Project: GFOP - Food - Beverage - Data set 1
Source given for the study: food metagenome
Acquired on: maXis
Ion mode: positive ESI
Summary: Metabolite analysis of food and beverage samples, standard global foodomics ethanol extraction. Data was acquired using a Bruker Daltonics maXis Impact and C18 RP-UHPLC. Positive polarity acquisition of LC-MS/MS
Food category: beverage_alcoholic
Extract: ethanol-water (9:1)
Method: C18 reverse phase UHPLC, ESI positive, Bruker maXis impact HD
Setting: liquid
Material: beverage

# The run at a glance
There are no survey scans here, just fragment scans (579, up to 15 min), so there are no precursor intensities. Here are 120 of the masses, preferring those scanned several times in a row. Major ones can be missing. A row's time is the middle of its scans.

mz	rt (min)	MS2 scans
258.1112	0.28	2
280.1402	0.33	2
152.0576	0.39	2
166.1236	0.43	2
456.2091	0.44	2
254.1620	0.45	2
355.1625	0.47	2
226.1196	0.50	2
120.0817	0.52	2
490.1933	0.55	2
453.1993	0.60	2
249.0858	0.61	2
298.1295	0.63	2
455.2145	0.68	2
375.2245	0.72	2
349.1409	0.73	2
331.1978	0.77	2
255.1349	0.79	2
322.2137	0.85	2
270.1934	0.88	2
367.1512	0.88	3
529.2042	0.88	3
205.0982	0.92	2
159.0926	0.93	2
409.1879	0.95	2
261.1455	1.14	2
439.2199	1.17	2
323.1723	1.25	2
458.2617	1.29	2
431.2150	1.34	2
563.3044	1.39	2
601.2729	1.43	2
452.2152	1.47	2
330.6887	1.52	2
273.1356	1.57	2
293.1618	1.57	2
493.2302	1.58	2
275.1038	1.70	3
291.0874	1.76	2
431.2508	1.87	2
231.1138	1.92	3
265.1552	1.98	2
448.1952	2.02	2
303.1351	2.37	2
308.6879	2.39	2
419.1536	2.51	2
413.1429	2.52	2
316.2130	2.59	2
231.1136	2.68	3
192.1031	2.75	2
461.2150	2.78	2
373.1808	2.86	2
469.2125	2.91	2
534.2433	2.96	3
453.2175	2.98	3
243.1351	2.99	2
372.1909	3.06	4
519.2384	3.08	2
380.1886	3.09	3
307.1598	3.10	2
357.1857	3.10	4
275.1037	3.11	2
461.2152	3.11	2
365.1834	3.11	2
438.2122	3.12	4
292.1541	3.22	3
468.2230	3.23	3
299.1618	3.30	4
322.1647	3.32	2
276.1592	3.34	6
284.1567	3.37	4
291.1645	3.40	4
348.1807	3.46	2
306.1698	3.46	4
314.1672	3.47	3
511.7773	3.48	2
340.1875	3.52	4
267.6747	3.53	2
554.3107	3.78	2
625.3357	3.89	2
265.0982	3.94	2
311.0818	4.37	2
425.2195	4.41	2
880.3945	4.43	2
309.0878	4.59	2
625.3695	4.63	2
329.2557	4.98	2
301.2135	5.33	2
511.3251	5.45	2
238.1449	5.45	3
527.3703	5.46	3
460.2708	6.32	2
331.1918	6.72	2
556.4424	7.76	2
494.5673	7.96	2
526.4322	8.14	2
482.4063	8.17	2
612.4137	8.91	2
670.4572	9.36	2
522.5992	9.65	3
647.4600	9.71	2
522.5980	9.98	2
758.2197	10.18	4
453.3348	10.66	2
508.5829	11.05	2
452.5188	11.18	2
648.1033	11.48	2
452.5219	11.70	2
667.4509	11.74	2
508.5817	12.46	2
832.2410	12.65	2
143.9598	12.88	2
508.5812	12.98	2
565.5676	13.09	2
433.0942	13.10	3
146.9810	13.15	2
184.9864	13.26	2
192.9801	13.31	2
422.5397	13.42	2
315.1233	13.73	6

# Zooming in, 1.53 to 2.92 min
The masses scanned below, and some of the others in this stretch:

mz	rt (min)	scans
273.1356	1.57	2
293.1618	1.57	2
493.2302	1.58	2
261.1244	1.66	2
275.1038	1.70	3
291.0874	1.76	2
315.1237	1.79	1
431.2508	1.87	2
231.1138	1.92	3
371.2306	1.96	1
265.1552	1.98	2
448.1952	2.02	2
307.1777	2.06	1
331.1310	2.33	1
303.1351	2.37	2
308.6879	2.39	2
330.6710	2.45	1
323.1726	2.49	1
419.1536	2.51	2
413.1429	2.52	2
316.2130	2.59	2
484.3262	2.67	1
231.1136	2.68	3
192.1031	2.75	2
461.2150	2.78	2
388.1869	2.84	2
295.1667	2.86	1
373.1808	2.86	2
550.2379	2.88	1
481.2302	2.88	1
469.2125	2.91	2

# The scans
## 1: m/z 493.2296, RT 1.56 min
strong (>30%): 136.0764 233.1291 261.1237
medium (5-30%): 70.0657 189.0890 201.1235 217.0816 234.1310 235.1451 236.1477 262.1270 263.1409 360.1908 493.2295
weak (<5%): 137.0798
Ion C23H33N4O8+, likely [M+H]+ of C23H32N4O8; structure open. (p = 0.97). Likely class: Polypeptides.
Chance of each structure for C23H32N4O8 [M+H]+:
CC(C)C(NC(=O)C(Cc1ccc(O)cc1)NC(=O)C1CCCN1)C(=O)NC(CC(=O)O)C(=O)O (in silico) (15%)
other (85%)
Peaks:
70.0657 = C4H8N+
136.0764 = C8H10NO+
189.0890 = C7H13N2O4+
201.1235 = C9H17N2O3+
233.1291 = C13H17N2O2+
235.1451 = C13H19N2O2+
261.1237 = C14H17N2O3+
263.1409 = C14H19N2O3+
493.2295 = precursor

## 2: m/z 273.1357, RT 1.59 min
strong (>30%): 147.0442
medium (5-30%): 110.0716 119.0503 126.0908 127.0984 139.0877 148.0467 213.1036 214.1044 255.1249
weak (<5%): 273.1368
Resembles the [M+H]+ spectrum of Coumaroyl agmatine (NC(N)=NCCCCNC(=O)C=Cc1ccc(O)cc1, m/z 277.1659); the precursor differs by -H4. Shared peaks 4, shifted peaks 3. Likely C14H16N4O2, observed as [M+H]+. The link is tentative.
Peaks:
110.0716 = C5H8N3+ (loss of C9H9NO2)
119.0503 = C8H7O+ (loss of C6H10N4O)
127.0984 = C5H11N4+ (loss of C9H6O2)
147.0442 = C9H7O2+ (loss of C5H10N4)
213.1036 = C13H13N2O+ (loss of CH4N2O)
273.1368 = precursor

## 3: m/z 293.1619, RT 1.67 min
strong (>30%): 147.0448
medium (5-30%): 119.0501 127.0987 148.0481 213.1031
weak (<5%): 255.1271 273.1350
Ion C14H21N4O3+, likely [M+H]+ of C14H20N4O3; structure open. (p = 0.95).
Chance of each structure for C14H20N4O3 [M+H]+:
N=C(N)NCC(O)CCNC(=O)C=Cc1ccc(O)cc1 (27%)
NC(N)=NCCC(O)CNC(=O)C=Cc1ccc(O)cc1 (4%)
other (69%)
Peaks:
119.0501 = C8H7O+ (loss of C6H14N4O2)
127.0987 = C5H11N4+ (loss of C9H10O3)
147.0448 = C9H7O2+ (loss of C5H14N4O)
213.1031 = C13H13N2O+

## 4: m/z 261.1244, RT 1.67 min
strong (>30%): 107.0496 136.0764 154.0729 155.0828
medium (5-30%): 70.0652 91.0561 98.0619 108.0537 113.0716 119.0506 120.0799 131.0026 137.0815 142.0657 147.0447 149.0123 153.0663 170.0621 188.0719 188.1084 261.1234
cyclo(tyrosyl-prolyl), O=C1NC(Cc2ccc(O)cc2)C(=O)N2CCCC12 or a close isomer (C14H16N2O3, [M+H]+). (p = 0.98). Likely class: Carboxylic acids and derivatives.
Peaks:
70.0652 = C4H8N+ (loss of C10H9NO3)
107.0496 = C7H7O+ (loss of C7H10N2O2)
113.0716 = C5H9N2O+ (loss of C9H8O2)
119.0506 = C8H7O+ (loss of C6H10N2O2)
136.0764 = C8H10NO+ (loss of C6H7NO2)
142.0657 = C10H8N+ (loss of C4H9NO3)
147.0447 = C9H7O2+ (loss of C5H10N2O)
153.0663 = C7H9N2O2+ (loss of C7H8O)
155.0828 = C7H11N2O2+ (loss of C7H6O)
170.0621 = C11H8NO+ (loss of C3H9NO2)
188.0719 = C11H10NO2+ (loss of C3H7NO)
188.1084 = C12H14NO+ (loss of C2H3NO2)
261.1234 = precursor

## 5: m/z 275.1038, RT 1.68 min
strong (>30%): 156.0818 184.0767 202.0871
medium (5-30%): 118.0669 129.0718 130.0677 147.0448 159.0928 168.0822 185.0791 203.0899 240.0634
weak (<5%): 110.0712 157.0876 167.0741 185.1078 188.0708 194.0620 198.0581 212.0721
Best formula C14H14N2O4 as [M+H]+; not identified further.
Peaks:
118.0669 = C8H8N+ (loss of C6H7NO4)
147.0448 = C9H7O2+ (loss of C5H8N2O2)
156.0818 = C11H10N+ (loss of C3H5NO4)
159.0928 = C10H11N2+ (loss of C4H4O4)
168.0822 = C12H10N+ (loss of C2H5NO4)
184.0767 = C12H10NO+ (loss of C2H5NO3)
185.1078 = C12H13N2+ (loss of C2H2O4)
188.0708 = C11H10NO2+ (loss of C3H5NO2)
194.0620 = C13H8NO+
202.0871 = C12H12NO2+ (loss of C2H3NO2)
212.0721 = C13H10NO2+ (loss of CH5NO2)

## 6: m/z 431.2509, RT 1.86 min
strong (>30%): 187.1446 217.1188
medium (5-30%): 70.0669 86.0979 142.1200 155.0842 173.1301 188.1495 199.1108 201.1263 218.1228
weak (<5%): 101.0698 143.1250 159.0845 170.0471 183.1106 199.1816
Ion C19H35N4O7+, likely [M+H]+ of C19H34N4O7; structure open. (p = 0.92).
Chance of each structure for C19H34N4O7 [M+H]+:
CCC(C)C(N)C(=O)NC(C(=O)N1CCCC1C(=O)NC(C(=O)O)C(C)O)C(C)O (in silico) (20%)
other (80%)
Peaks:
86.0979 = C5H12N+
173.1301 = C8H17N2O2+
183.1106 = C4H15N4O4+
187.1446 = C9H19N2O2+
199.1816 = C11H23N2O+
201.1263 = C12H15N3+•
217.1188 = C9H17N2O4+

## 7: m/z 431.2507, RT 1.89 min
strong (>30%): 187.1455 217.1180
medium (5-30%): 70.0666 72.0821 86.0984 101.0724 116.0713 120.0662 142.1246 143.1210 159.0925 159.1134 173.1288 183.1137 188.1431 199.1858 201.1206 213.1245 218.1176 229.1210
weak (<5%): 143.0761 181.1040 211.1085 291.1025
By mass alone: 159.0925 C10H11N2+, 120.0662 C4H10NO3+, 116.0713 C5H10NO2+, 101.0724 C4H9N2O+, 72.0821 C4H10N+. No confident formula. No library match.

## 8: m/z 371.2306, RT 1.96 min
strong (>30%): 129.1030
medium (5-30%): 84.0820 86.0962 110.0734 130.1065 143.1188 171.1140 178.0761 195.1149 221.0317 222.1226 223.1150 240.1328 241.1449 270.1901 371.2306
Ion formula C17H31N4O5+; adduct and structure open. (p = 1.00).
Chance of each structure:
Glu-Lys-Leu, CC(C)CC(NC(=O)C(CCCCN)NC(=O)C(N)CCC(=O)O)C(=O)O as [M+H-H2O]+ (6%)
CC(C)CC(NC(=O)C(CCCCN)NC(=O)C1CCC(=O)N1)C(=O)O as [M+H]+ (in silico) (4%)
Glu-Lys-Ile, CCC(C)C(NC(=O)C(CCCCN)NC(=O)C(N)CCC(=O)O)C(=O)O as [M+H-H2O]+ (4%)
other (86%)
Peaks:
84.0820 = C5H10N+
86.0962 = C5H12N+
129.1030 = C6H13N2O+
143.1188 = C7H15N2O+
171.1140 = C8H15N2O2+
195.1149 = C10H15N2O2+ (loss of C7H16N2O3)
241.1449 = C13H21O4+ (loss of C4H10N4O)
371.2306 = precursor

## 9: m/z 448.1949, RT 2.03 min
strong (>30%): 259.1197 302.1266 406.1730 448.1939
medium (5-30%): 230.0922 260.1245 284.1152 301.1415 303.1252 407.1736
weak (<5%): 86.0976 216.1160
Tentatively NC1=NC2NCC(CNc3ccc(C(=O)NC(CCC(=O)O)C(=O)O)cc3)NC2C(=O)N1 (C19H25N7O6, [M+H]+). (p = 0.59). Likely class: Carboxylic acids and derivatives.
Chance of each structure for C19H25N7O6 [M+H]+:
NC1=NC2NCC(CNc3ccc(C(=O)NC(CCC(=O)O)C(=O)O)cc3)NC2C(=O)N1 (59%)
other (41%)
Peaks:
86.0976 = C5H12N+
302.1266 = C14H16N5O3+ (loss of C5H10N2O3)
406.1730 = C18H24N5O6+ (loss of CH2N2)
448.1939 = precursor

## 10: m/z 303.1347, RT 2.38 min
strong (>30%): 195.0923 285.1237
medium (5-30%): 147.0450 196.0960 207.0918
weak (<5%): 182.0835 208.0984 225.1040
Tentatively Aspergillspin B, OCC(O)C(O)CC(O)c1nccc2c1[nH]c1ccccc12 (C16H18N2O4, [M+H]+). (p = 0.62).
Chance of each structure for C16H18N2O4 [M+H]+:
Aspergillspin B, OCC(O)C(O)CC(O)c1nccc2c1[nH]c1ccccc12 (62%)
other (38%)
Peaks:
147.0450 = C9H7O2+ (loss of C7H12N2O2)
195.0923 = C13H11N2+ (loss of C3H8O4)
207.0918 = C14H11N2+
208.0984 = C11H14NO3+ (loss of C5H5NO)
225.1040 = C14H13N2O+ (loss of C2H6O3)
285.1237 = C16H17N2O3+ (loss of H2O)

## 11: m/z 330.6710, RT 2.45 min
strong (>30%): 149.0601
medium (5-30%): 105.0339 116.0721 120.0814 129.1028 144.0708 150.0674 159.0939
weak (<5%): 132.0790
By mass alone: 120.0814 C8H10N+, 116.0721 C5H10NO2+. No confident formula. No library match.

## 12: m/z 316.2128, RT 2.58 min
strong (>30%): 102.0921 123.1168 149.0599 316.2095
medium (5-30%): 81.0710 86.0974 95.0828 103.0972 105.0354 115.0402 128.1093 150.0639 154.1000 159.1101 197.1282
Ion C16H30NO5+, likely [M+H]+ of C16H29NO5; structure open. (p = 0.89).
Chance of each structure for C16H29NO5 [M+H]+:
COC(=O)CCC(=O)OCCN1C(C)(C)CC(O)CC1(C)C (21%)
COC(=O)CCC(=O)OC1CC(C)(C)N(CCO)C(C)(C)C1 (in silico) (6%)
other (73%)
Peaks:
81.0710 = C6H9+
86.0974 = C5H12N+
102.0921 = C5H12NO+
115.0402 = C5H7O3+
123.1168 = C9H15+ (loss of C7H15NO5)
149.0599 = C9H9O2+

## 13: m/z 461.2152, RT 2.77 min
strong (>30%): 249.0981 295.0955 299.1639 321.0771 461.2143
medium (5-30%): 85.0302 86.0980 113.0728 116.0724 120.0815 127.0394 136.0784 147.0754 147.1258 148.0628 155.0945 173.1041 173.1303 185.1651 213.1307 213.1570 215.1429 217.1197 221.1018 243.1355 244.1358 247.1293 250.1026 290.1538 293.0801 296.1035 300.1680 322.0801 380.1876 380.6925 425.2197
Precursor loses C6H10O5 to 299.1639. Candidate ion formulas, none certain: C21H29N6O6+ 0.56. Top candidate: [M+H]+ of C21H28N6O6. Under C21H29N6O6+: fragment formulas: 295.0955 C13H15N2O6+, 293.0801 C13H13N2O6+, 244.1358 C15H18NO2+, 217.1197 C9H17N2O4+, 185.1651 C10H21N2O+, 173.1303 C8H17N2O2+, 173.1041 C6H13N4O2+, 155.0945 C6H11N4O+, 148.0628 C6H6N5+, 147.1258 C5H15N4O+, 127.0394 C6H7O3+, 120.0815 C8H10N+, 86.0980 C5H12N+. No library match.

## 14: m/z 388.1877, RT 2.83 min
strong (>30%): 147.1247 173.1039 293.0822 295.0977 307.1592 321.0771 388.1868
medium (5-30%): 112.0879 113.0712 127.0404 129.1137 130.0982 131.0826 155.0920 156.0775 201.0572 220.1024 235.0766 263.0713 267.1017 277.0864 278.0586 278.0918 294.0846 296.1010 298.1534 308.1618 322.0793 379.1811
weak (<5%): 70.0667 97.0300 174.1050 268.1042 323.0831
By mass alone: 173.1039 C6H13N4O2+, 156.0775 C6H10N3O2+, 147.1247 C5H15N4O+, 130.0982 C5H12N3O+, 129.1137 C5H13N4+, 127.0404 C6H7O3+, 113.0712 C5H9N2O+. No confident formula. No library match.

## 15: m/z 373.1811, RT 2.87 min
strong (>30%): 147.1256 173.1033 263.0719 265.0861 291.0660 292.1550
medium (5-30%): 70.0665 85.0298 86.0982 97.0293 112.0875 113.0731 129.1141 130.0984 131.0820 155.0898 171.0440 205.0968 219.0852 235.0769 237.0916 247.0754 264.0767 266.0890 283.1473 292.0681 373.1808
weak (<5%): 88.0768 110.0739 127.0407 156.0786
By mass alone: 147.1256 C5H15N4O+, 131.0820 C5H11N2O2+, 129.1141 C5H13N4+, 112.0875 C5H10N3+, 97.0293 C5H5O2+, 85.0298 C4H5O2+, 70.0665 C4H8N+. No confident formula. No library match.

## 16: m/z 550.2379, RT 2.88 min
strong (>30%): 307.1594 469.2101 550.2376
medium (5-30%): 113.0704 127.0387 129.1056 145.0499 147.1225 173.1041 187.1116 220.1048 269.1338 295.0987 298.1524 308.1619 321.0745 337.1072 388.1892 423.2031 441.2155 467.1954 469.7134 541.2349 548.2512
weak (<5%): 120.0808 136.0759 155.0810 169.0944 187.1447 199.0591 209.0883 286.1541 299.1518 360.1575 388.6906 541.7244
By mass alone: 173.1041 C6H13N4O2+, 120.0808 C8H10N+. No confident formula. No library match.

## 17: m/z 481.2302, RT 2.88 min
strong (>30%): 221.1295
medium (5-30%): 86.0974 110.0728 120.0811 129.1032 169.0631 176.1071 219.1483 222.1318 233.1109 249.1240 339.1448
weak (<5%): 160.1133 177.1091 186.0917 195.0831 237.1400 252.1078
By mass alone: 120.0811 C8H10N+, 86.0974 C5H12N+. No confident formula. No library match.

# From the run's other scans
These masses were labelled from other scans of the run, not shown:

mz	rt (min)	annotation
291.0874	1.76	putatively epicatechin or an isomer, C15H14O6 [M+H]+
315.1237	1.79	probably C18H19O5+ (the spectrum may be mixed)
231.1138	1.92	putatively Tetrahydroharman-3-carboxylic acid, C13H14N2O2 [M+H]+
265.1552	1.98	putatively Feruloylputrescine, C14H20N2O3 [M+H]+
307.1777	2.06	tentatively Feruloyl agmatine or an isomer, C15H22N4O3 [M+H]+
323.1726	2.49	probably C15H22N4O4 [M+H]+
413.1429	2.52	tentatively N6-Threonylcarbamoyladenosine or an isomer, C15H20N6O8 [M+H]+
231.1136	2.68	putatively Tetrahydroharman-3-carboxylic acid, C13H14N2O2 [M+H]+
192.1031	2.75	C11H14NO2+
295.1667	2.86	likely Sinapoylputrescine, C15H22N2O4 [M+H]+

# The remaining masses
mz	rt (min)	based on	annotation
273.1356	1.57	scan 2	probably C14H16N4O2 [M+H]+
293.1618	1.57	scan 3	probably C14H20N4O3 [M+H]+
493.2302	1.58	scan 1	probably C23H32N4O8 [M+H]+
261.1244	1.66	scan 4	cyclo(tyrosyl-prolyl) or an isomer, C14H16N2O3 [M+H]+
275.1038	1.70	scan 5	probably C14H14N2O4 [M+H]+
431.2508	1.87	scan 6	probably C19H34N4O7 [M+H]+
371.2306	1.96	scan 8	C17H31N4O5+
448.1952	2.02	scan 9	tentatively NC1=NC2NCC(CNc3ccc(C(=O)NC(CCC(=O)O)C(=O)O)cc3)NC2C(=O)N1, C19H25N7O6 [M+H]+
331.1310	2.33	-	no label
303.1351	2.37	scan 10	tentatively Aspergillspin B, C16H18N2O4 [M+H]+
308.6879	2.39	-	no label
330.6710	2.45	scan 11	no label
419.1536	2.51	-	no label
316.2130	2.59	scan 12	probably C16H29NO5 [M+H]+
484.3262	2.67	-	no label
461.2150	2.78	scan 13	no label
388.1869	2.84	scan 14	no label
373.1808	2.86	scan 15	no label
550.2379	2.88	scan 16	no label
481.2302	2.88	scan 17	no label
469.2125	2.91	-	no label